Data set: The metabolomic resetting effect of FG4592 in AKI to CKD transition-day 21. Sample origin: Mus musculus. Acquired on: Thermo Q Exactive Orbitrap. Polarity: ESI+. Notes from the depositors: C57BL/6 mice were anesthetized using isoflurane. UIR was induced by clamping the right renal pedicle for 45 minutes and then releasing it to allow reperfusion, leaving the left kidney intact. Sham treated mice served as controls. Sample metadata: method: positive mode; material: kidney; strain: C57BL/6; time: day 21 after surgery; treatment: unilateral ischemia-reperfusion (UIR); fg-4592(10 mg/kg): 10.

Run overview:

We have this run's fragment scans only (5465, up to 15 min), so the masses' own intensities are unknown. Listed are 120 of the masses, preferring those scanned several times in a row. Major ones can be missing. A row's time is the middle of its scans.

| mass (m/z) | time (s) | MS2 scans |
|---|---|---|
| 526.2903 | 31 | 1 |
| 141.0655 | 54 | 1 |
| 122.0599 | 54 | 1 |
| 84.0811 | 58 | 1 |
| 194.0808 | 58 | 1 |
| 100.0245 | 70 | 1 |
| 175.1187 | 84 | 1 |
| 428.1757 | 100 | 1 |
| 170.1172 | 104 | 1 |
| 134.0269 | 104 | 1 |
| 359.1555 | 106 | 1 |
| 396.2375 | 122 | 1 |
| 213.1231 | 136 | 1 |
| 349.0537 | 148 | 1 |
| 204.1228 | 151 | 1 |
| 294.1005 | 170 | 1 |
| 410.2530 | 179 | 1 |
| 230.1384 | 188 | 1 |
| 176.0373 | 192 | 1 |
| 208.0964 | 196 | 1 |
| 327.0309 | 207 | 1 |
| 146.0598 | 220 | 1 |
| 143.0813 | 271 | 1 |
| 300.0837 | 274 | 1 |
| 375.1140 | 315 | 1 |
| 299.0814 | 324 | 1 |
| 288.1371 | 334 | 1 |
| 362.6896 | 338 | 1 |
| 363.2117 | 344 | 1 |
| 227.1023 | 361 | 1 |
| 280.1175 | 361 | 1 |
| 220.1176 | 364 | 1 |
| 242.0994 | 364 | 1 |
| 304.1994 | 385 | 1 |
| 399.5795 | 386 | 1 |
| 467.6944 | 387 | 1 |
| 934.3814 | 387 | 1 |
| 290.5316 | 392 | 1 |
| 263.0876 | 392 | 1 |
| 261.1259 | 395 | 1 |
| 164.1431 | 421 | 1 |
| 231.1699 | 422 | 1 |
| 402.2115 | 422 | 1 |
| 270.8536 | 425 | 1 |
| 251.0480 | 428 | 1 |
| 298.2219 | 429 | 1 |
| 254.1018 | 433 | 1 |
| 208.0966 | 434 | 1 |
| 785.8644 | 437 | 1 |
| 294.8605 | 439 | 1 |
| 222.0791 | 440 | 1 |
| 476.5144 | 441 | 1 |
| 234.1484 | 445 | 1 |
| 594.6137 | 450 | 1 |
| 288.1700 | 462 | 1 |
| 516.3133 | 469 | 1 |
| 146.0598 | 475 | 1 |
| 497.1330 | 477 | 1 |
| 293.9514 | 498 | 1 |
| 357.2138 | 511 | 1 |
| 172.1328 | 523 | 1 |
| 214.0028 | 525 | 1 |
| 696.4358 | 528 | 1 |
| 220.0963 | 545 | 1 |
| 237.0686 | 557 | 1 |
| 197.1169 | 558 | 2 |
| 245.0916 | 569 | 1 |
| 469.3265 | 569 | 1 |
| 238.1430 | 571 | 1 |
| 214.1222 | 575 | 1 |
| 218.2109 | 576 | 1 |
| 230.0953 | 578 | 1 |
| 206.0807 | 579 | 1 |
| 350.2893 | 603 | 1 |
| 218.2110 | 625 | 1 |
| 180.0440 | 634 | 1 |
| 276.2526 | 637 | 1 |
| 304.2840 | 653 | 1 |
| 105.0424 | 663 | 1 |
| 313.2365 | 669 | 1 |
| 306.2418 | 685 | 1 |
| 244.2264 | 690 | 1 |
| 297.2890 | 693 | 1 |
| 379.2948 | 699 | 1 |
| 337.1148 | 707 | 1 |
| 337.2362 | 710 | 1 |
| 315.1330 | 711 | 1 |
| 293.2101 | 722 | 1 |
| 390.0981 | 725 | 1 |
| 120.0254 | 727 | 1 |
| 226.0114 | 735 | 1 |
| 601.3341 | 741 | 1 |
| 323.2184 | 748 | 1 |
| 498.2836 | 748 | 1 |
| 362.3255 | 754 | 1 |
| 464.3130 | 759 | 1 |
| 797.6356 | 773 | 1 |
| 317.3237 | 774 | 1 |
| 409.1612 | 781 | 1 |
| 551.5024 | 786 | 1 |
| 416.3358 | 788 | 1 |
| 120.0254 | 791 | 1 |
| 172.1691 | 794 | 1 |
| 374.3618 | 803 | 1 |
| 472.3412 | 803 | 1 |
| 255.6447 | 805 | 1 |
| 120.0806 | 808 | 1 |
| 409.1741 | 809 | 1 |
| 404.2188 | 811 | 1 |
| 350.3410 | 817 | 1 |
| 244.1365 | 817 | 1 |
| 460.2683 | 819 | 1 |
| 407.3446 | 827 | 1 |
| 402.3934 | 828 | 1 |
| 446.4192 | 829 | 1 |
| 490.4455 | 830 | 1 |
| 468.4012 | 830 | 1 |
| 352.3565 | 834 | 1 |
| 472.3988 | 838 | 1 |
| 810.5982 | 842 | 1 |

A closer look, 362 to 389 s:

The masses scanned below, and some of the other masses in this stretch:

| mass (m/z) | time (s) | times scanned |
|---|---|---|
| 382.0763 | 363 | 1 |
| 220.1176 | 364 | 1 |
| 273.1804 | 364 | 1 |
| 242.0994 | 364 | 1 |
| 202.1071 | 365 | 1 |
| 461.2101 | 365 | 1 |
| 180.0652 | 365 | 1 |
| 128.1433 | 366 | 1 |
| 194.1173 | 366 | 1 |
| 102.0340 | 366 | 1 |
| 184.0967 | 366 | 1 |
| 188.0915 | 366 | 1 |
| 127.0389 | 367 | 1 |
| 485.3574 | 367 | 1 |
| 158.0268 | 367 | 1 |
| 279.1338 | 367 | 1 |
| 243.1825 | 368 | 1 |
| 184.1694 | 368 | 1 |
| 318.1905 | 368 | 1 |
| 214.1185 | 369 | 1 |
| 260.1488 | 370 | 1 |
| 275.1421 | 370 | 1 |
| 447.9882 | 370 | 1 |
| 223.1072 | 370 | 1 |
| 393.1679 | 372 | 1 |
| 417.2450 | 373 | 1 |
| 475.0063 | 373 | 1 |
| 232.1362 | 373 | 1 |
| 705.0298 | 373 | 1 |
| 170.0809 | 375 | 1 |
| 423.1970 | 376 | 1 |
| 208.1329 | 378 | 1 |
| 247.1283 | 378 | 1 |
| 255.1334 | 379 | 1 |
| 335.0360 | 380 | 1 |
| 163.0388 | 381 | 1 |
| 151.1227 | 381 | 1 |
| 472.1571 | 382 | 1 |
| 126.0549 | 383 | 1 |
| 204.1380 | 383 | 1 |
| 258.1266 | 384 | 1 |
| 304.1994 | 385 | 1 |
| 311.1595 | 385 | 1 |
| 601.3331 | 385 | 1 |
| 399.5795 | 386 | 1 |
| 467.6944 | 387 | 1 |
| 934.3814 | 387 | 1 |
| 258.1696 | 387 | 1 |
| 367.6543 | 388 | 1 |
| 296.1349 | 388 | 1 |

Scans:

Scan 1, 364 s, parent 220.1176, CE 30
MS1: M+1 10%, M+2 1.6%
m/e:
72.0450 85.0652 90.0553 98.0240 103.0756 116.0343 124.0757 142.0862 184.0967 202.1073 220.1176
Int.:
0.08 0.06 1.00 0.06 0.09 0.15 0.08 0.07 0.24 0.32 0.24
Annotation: [M+H]+, C9H17NO5, CC(C)(CO)C(O)C(=O)NCCC(=O)O, pantothenic acid [level 2].
Assigned peaks: 220.1176: C9H18NO5+ precursor; 202.1073: C9H16NO4+ (loss of H2O); 184.0967: C9H14NO3+ (loss of 2 H2O); 142.0862: C7H12NO2+ (loss of C2H6O3); 124.0757: C7H10NO+; 116.0343: C4H6NO3+ from *C(=O)NCCC(=O)O; 103.0756: C5H11O2+ from *C(O)C(C)(C)CO; 98.0240: C4H4NO2+; 90.0553: C3H8NO2+ (loss of C6H10O3); 85.0652: C5H9O+ (loss of C4H9NO4); 72.0450: C3H6NO+ (loss of C6H12O4)

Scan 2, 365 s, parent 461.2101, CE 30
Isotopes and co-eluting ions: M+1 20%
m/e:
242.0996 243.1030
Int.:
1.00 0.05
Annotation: Elutes with scan 1, and the two masses fit one molecule, C9H17NO5, as [M+H]+ there and [2M+Na]+ here. The ion is then C18H34N2NaO10+.
Assigned peaks: 242.0996: C9H17NNaO5+

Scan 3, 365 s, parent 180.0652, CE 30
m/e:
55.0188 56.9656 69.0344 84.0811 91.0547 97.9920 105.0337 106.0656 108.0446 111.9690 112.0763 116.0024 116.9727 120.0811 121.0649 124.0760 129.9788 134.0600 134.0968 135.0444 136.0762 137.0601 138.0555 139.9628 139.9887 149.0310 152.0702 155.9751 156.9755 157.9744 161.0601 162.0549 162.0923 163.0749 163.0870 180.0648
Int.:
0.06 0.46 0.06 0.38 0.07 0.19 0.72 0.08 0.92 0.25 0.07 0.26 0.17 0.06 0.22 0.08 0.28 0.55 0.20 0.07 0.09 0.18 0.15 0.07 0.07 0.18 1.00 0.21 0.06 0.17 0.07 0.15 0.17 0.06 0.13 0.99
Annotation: Likely formula C9H9NO3 ([M+H]+, ion C9H10NO3+). (p = 0.72) The spectrum may be mixed.
Assigned peaks: 180.0648: C9H10NO3+ precursor; 162.0549: C9H8NO2+ (loss of H2O); 152.0702: C8H10NO2+ (loss of CO); 138.0555: C7H8NO2+ (loss of C2H2O); 137.0601: C8H9O2+ (loss of HNCO); 136.0762: C8H10NO+ (loss of CO2); 135.0444: C8H7O2+ (loss of CH3NO); 134.0600: C8H8NO+ (loss of CH2O2); 124.0760: C7H10NO+ (loss of C2O2); 121.0649: C8H9O+ (loss of CHNO2); 108.0446: C6H6NO+ (loss of C3H4O2); 106.0656: C7H8N+ (loss of C2H2O3); 105.0337: C7H5O+ (loss of C2H5NO2); 91.0547: C7H7+ (loss of C2H3NO3); 69.0344: C4H5O+ (loss of C5H5NO2); 55.0188: C3H3O+ (loss of C6H7NO2)
Structure candidates for C9H9NO3 [M+H]+, most likely first: Hippuric acid, O=C(O)CNC(=O)c1ccccc1: 10%; CC1C(=O)OCc2ccc(C=O)n21: 10%; N-(3,4-dihydroxyphenyl)prop-2-enamide, C=CC(=O)Nc1ccc(O)c(O)c1: 4%; something else: 76%

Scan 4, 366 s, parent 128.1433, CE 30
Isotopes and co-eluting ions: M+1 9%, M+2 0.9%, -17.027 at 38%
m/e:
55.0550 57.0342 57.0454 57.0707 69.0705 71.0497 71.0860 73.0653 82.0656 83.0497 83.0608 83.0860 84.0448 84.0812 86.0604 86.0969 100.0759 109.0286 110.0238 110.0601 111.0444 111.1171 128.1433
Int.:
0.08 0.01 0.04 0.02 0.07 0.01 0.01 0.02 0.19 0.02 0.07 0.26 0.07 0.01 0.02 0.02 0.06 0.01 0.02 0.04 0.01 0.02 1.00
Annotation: Ion formula C8H18N+; adduct and structure open.

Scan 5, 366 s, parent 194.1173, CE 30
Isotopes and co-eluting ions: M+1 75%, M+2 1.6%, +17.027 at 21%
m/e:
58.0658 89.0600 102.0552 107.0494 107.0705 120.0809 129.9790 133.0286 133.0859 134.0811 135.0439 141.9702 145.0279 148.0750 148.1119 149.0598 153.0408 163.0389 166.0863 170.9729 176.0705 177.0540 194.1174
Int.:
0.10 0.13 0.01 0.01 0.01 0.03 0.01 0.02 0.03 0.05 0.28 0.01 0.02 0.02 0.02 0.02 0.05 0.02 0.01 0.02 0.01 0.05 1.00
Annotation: Precursor loses C3H9N to 135.0439. Fragments with one fitting formula: 148.1119 C10H14N+, 120.0809 C8H10N+, 89.0600 C4H9O2+. No confident formula. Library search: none.

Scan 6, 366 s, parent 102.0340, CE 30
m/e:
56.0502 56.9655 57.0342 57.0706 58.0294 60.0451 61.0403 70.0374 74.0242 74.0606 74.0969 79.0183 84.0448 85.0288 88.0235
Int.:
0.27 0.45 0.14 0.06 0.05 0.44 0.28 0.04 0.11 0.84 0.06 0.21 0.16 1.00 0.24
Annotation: No confident formula. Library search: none. The spectrum may be mixed.

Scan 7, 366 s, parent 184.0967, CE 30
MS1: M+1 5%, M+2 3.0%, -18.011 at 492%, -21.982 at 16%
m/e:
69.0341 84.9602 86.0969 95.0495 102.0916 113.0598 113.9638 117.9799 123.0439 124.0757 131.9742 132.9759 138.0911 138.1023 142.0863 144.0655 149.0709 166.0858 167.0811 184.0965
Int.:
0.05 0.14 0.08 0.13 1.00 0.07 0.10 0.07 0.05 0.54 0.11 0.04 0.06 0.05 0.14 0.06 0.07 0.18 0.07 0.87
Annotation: Appears at about the same time as scan 1, and together they fit one molecule, C9H17NO5, as [M+H]+ there and [M+H-2H2O]+ here. The ion is then C9H14NO3+.
Assigned peaks: 184.0965: C9H14NO3+ precursor; 166.0858: C9H12NO2+ (loss of H2O); 144.0655: C6H10NO3+ (loss of C3H4); 142.0863: C7H12NO2+ (loss of C2H2O); 138.0911: C8H12NO+ (loss of CH2O2); 124.0757: C7H10NO+ (loss of C2H4O2); 123.0439: C7H7O2+ (loss of C2H7NO); 113.0598: C6H9O2+ (loss of C3H5NO); 102.0916: C5H12NO+ (loss of C4H2O2); 95.0495: C6H7O+ (loss of C3H7NO2); 86.0969: C5H12N+ (loss of C4H2O3); 69.0341: C4H5O+ (loss of C5H9NO2)

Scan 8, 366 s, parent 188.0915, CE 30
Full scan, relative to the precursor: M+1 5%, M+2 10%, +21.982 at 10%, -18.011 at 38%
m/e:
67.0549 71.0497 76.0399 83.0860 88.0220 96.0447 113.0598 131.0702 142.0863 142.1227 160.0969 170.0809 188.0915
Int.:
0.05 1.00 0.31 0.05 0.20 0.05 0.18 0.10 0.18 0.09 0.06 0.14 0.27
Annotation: Ion formula C8H14NO4+; adduct and structure open. (p = 1.00).
Assigned peaks: 188.0915: C8H14NO4+ precursor; 170.0809: C8H12NO3+ (loss of H2O); 160.0969: C7H14NO3+ (loss of CO); 142.0863: C7H12NO2+ (loss of CH2O2); 131.0702: C6H11O3+ (loss of C2H3NO); 113.0598: C6H9O2+ (loss of C2H5NO2); 96.0447: C5H6NO+ (loss of C3H8O3); 83.0860: C6H11+ (loss of C2H3NO4); 76.0399: C2H6NO2+ (loss of C6H8O2); 71.0497: C4H7O+ (loss of C4H7NO3); 67.0549: C5H7+ (loss of C3H7NO4)
Structure candidates for C8H13NO4 [M+H]+, most likely first: CCCC(=O)CC(=O)NCC(=O)O (in silico): 8%; 2-[[2-(oxolan-2-yl)acetyl]amino]acetic acid, O=C(O)CNC(=O)CC1CCCO1: 7%; something else: 85%

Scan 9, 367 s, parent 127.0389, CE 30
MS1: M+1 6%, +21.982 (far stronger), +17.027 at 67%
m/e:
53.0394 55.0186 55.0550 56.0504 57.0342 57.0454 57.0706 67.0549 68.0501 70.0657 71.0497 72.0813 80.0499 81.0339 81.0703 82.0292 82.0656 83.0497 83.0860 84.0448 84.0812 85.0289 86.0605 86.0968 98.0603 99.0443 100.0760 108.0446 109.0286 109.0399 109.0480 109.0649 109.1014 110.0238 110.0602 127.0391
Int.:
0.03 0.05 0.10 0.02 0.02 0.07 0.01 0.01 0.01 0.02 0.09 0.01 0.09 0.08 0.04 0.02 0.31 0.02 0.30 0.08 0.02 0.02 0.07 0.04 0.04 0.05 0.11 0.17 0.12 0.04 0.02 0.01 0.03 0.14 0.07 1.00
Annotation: Precursor loses H2O to 109.0286, CO to 99.0443, CH2O2 to 81.0339, C2H2O3 to 53.0394. Fragments with one fitting formula: 109.0286 C6H5O2+, 99.0443 C5H7O2+, 85.0289 C4H5O2+, 83.0497 C5H7O+, 82.0292 C4H4NO+, 81.0339 C5H5O+, 71.0497 C4H7O+. No confident formula. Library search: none.

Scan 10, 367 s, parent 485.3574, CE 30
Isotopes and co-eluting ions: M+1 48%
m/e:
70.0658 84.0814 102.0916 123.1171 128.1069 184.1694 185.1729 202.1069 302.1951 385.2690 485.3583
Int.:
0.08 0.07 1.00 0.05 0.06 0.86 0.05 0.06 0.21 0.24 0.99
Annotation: Likely formula C26H48N2O6 ([M+H]+, ion C26H49N2O6+). (p = 0.98). Likely class: Piperidines.
Assigned peaks: 485.3583: C26H49N2O6+ precursor; 385.2690: C20H37N2O5+ (loss of C6H12O); 202.1069: C9H16NO4+; 184.1694: C11H22NO+; 128.1069: C7H14NO+; 123.1171: C9H15+; 102.0916: C5H12NO+; 84.0814: C5H10N+; 70.0658: C4H8N+
Structure candidates for C26H48N2O6 [M+H]+, most likely first: CC1(C)CC(OC(=O)CCC(=O)OC2CC(C)(C)N(CCO)C(C)(C)C2)CC(C)(C)N1CCO: 49%; CCON1C(C)(C)CC(OC(=O)CCC(=O)OC2CC(C)(C)N(OCC)C(C)(C)C2)CC1(C)C: 5%; something else: 46%

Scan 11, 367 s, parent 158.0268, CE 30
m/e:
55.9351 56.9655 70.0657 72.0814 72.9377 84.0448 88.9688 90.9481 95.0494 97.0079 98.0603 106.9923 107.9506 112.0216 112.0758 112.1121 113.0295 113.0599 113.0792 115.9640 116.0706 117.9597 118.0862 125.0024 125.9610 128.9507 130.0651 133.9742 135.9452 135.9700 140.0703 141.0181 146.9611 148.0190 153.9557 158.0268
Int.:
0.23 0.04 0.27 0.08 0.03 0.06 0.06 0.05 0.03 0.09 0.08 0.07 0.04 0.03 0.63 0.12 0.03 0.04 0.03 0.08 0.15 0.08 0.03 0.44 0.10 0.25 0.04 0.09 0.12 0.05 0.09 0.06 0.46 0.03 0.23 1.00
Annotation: Best ion formula, uncertain: C6H8NO2S+. A better scan would help confirm this. The spectrum may be mixed.

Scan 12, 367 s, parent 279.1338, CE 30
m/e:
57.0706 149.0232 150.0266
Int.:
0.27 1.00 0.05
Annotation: Likely formula C14H18N2O4 ([M+H]+, ion C14H19N2O4+). A better scan would help confirm this. (p = 0.81) The spectrum may be mixed.
Assigned peaks: 149.0232: C8H5O3+ (loss of C6H14N2O); 57.0706: C4H9+
Structure candidates for C14H18N2O4 [M+H]+, most likely first: tyrosyl-proline, NC(Cc1ccc(O)cc1)C(=O)N1CCCC1C(=O)O: 21%; something else: 79%

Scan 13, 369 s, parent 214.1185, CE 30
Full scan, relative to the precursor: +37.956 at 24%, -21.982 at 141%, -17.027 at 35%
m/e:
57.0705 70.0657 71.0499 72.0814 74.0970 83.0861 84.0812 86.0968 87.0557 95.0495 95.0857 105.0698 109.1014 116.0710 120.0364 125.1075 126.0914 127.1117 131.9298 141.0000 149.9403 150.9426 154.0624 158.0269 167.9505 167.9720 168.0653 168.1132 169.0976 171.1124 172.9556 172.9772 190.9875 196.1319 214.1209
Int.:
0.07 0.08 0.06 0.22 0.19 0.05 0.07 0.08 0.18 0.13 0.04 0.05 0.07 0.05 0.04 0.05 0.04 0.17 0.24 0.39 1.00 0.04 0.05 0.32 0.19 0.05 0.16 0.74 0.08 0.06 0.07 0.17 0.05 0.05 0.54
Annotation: Precursor loses CH2O2 to 168.1132. Fragments with one fitting formula: 169.0976 C8H13N2O2+, 168.1132 C8H14N3O+, 109.1014 C8H13+, 95.0495 C6H7O+, 87.0557 C3H7N2O+, 86.0968 C5H12N+, 84.0812 C5H10N+, 74.0970 C4H12N+, 72.0814 C4H10N+, 70.0657 C4H8N+, 57.0705 C4H9+. No confident formula. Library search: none.

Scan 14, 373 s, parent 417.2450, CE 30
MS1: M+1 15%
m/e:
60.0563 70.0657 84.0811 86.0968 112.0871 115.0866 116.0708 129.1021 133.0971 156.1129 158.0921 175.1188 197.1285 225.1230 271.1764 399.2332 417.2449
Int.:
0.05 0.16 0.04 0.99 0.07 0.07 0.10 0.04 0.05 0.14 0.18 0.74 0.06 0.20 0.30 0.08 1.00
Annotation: Likely formula C17H32N6O6 ([M+H]+, ion C17H33N6O6+). (p = 0.93). Likely class: Polypeptides.
Assigned peaks: 417.2449: C17H33N6O6+ precursor; 271.1764: C12H23N4O3+ (loss of C5H10N2O3); 225.1230: C11H17N2O3+ (loss of C6H16N4O3); 197.1285: C10H17N2O2+; 175.1188: C6H15N4O2+; 158.0921: C6H12N3O2+; 156.1129: C7H14N3O+; 133.0971: C5H13N2O2+; 129.1021: C6H13N2O+; 116.0708: C5H10NO2+; 115.0866: C5H11N2O+; 112.0871: C5H10N3+; 86.0968: C5H12N+; 84.0811: C5H10N+; 70.0657: C4H8N+
Structure candidates for C17H32N6O6 [M+H]+, most likely first: glutamylleucylarginine, CC(C)CC(NC(=O)C(N)CCC(=O)O)C(=O)NC(CCCN=C(N)N)C(=O)O: 9%; CC(C)CC(NC(=O)CCC(N)C(=O)O)C(=O)NC(CCCN=C(N)N)C(=O)O: 6%; leucylglutamylarginine, CC(C)CC(N)C(=O)NC(CCC(=O)O)C(=O)NC(CCCN=C(N)N)C(=O)O: 4%; something else: 81%

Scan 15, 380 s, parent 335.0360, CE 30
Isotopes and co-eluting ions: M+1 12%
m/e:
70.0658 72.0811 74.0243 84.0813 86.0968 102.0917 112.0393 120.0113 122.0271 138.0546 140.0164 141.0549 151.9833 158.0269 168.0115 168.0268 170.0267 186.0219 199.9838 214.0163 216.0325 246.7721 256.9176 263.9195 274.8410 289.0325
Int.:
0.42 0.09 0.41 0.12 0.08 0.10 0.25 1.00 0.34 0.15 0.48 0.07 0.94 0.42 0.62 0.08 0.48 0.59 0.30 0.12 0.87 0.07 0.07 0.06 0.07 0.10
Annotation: Best ion formula, uncertain: C11H15N2O6S2+. (p = 0.82).
Assigned peaks: 289.0325: C10H13N2O4S2+ (loss of CH2O2); 216.0325: C8H10NO4S+ (loss of C3H5NO2S); 214.0163: C8H8NO4S+ (loss of C3H7NO2S); 199.9838: C7H6NO2S2+ (loss of C4H9NO4); 186.0219: C7H8NO3S+ (loss of C4H7NO3S); 170.0267: C7H8NO2S+ (loss of C4H7NO4S); 168.0115: C7H6NO2S+ (loss of C4H9NO4S); 158.0269: C6H8NO2S+ (loss of C5H7NO4S); 151.9833: C3H6NO2S2+ (loss of C8H9NO4); 141.0549: C7H9O3+ (loss of C4H6N2O3S2); 140.0164: C6H6NOS+ (loss of C5H9NO5S); 138.0546: C7H8NO2+ (loss of C4H7NO4S2); 122.0271: C3H8NO2S+; 120.0113: C3H6NO2S+; 112.0393: C5H6NO2+; 102.0917: C5H12NO+; 86.0968: C5H12N+; 84.0813: C5H10N+; 74.0243: C2H4NO2+; 72.0811: C4H10N+; 70.0658: C4H8N+

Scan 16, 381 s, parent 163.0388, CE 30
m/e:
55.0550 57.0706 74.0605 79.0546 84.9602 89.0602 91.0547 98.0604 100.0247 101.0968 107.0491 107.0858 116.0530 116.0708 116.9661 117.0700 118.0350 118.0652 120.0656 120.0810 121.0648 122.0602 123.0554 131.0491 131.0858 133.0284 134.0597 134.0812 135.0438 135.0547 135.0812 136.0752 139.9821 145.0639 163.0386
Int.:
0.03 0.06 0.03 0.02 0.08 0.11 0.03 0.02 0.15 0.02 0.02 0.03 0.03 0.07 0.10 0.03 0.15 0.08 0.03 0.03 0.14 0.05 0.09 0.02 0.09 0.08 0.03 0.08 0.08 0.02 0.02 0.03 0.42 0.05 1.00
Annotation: Best ion formula, uncertain: C9H7O3+. A better scan would help confirm this. The spectrum may be mixed.

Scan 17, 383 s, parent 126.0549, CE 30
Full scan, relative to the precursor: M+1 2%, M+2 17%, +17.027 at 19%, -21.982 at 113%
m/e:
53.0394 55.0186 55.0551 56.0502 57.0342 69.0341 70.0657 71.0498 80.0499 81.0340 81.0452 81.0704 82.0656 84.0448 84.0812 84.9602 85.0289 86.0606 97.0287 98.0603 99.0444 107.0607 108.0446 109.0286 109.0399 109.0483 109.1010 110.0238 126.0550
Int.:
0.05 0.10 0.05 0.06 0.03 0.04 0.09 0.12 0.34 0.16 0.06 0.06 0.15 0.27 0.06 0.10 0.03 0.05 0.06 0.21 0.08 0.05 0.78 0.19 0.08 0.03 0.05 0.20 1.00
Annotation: Likely formula C6H7NO2 ([M+H]+, ion C6H8NO2+). (p = 0.79).
Assigned peaks: 126.0550: C6H8NO2+ precursor; 110.0238: C5H4NO2+ (loss of CH4); 109.0286: C6H5O2+ (loss of NH3); 108.0446: C6H6NO+ (loss of H2O); 99.0444: C5H7O2+ (loss of HCN); 98.0603: C5H8NO+ (loss of CO); 97.0287: C5H5O2+ (loss of CH3N); 85.0289: C4H5O2+ (loss of C2H3N); 84.0448: C4H6NO+ (loss of C2H2O); 82.0656: C5H8N+ (loss of CO2); 81.0340: C5H5O+ (loss of CH3NO); 80.0499: C5H6N+ (loss of CH2O2); 71.0498: C4H7O+ (loss of C2HNO); 70.0657: C4H8N+ (loss of C2O2); 69.0341: C4H5O+ (loss of C2H3NO); 57.0342: C3H5O+ (loss of C3H3NO); 56.0502: C3H6N+ (loss of C3H2O2); 55.0551: C4H7+ (loss of C2HNO2); 55.0186: C3H3O+ (loss of C3H5NO); 53.0394: C4H5+ (loss of C2H3NO2)

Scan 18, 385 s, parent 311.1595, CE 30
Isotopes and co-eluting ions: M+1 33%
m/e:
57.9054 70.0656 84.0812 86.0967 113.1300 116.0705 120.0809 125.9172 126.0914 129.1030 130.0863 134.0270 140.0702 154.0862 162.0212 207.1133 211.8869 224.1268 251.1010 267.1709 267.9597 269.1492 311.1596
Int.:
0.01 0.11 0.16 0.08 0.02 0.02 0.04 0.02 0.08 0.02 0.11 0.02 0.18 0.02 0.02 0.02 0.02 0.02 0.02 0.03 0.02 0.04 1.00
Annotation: Best ion formula, uncertain: C15H23N2O5+. (p = 0.72).
Assigned peaks: 311.1596: C15H23N2O5+ precursor; 269.1492: C13H21N2O4+ (loss of C2H2O); 267.1709: C14H23N2O3+ (loss of CO2); 207.1133: C11H15N2O2+ (loss of C4H8O3); 154.0862: C8H12NO2+ (loss of C7H11NO3); 140.0702: C7H10NO2+ (loss of C8H13NO3); 130.0863: C6H12NO2+ (loss of C9H11NO3); 129.1030: C6H13N2O+ (loss of C9H10O4); 126.0914: C7H12NO+ (loss of C8H11NO4); 120.0809: C8H10N+ (loss of C7H13NO5); 116.0705: C5H10NO2+ (loss of C10H13NO3); 86.0967: C5H12N+; 84.0812: C5H10N+; 70.0656: C4H8N+

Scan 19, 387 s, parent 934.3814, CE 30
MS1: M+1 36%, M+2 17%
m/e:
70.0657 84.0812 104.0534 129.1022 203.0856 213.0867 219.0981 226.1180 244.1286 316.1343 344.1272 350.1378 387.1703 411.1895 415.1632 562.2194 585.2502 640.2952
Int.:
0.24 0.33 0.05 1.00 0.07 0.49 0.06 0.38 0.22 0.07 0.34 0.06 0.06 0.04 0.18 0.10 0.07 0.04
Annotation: Fragments with one fitting formula: 129.1022 C6H13N2O+, 84.0812 C5H10N+, 70.0657 C4H8N+. No confident formula. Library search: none.

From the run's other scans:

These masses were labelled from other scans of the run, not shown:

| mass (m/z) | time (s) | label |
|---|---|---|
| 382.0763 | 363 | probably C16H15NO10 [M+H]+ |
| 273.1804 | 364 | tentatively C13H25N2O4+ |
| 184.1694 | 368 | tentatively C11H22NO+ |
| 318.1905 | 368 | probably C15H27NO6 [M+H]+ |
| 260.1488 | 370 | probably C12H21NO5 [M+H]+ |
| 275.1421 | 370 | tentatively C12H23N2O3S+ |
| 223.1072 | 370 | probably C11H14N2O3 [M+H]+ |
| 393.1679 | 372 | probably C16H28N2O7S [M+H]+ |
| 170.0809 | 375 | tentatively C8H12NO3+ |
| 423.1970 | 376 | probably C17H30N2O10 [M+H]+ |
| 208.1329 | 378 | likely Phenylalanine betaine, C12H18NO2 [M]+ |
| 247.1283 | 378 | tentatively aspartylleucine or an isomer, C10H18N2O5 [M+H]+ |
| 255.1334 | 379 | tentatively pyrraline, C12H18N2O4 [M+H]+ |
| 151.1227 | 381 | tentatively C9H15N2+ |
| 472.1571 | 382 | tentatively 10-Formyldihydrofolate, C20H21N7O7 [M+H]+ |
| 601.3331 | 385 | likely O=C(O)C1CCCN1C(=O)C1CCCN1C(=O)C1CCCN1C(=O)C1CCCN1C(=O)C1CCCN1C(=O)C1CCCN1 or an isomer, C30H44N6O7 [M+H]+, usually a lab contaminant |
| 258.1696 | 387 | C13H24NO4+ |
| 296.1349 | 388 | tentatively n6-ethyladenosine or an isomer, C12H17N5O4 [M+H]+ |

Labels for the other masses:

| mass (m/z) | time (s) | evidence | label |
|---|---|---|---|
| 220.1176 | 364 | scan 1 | putatively pantothenic acid, C9H17NO5 [M+H]+ |
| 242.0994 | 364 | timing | probably [M+Na]+ of the molecule that gives 220.1176 (putatively pantothenic acid) |
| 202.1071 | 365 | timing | probably [M+H-H2O]+ of the molecule that gives 220.1176 (putatively pantothenic acid) |
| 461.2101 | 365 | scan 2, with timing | probably [2M+Na]+ of the molecule that gives 220.1176 (putatively pantothenic acid) |
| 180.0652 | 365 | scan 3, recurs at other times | probably C9H9NO3 [M+H]+ (the spectrum may be mixed) (perhaps background, or a peak's tail) |
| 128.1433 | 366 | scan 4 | probably C8H18N+ |
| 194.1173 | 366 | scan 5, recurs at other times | unassigned (perhaps background, or a peak's tail) |
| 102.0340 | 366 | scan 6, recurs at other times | unassigned (perhaps background, or a peak's tail) |
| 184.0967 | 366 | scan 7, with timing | probably [M+H-2H2O]+ of the molecule that gives 220.1176 (putatively pantothenic acid) |
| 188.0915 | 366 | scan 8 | C8H14NO4+ |
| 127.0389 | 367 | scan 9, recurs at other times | unassigned (perhaps background, or a peak's tail) |
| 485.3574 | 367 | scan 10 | probably C26H48N2O6 [M+H]+ |
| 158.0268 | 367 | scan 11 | tentatively C6H8NO2S+ (the spectrum may be mixed) |
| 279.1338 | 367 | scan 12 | probably C14H18N2O4 [M+H]+ (the spectrum may be mixed) |
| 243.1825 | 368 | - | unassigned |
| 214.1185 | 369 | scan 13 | unassigned |
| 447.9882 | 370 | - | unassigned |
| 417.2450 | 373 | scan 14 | probably C17H32N6O6 [M+H]+ |
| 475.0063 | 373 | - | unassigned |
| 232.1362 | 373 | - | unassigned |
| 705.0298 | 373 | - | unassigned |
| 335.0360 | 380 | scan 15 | tentatively C11H15N2O6S2+ |
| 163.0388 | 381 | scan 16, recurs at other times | tentatively C9H7O3+ (the spectrum may be mixed) (perhaps background, or a peak's tail) |
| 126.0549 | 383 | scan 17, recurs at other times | probably C6H7NO2 [M+H]+ (perhaps background, or a peak's tail) |
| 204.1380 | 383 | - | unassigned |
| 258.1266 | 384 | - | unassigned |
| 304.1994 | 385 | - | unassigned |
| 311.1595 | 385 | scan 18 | tentatively C15H23N2O5+ |
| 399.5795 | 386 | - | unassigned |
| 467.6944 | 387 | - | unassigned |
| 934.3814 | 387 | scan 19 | unassigned |
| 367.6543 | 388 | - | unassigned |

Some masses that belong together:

- At 364 s, 5 masses probably come from one molecule, putatively pantothenic acid (C9H17NO5): 220.1176 [M+H]+, 242.0994 [M+Na]+, 202.1071 [M+H-H2O]+, 184.0967 [M+H-2H2O]+ and 461.2101 [2M+Na]+.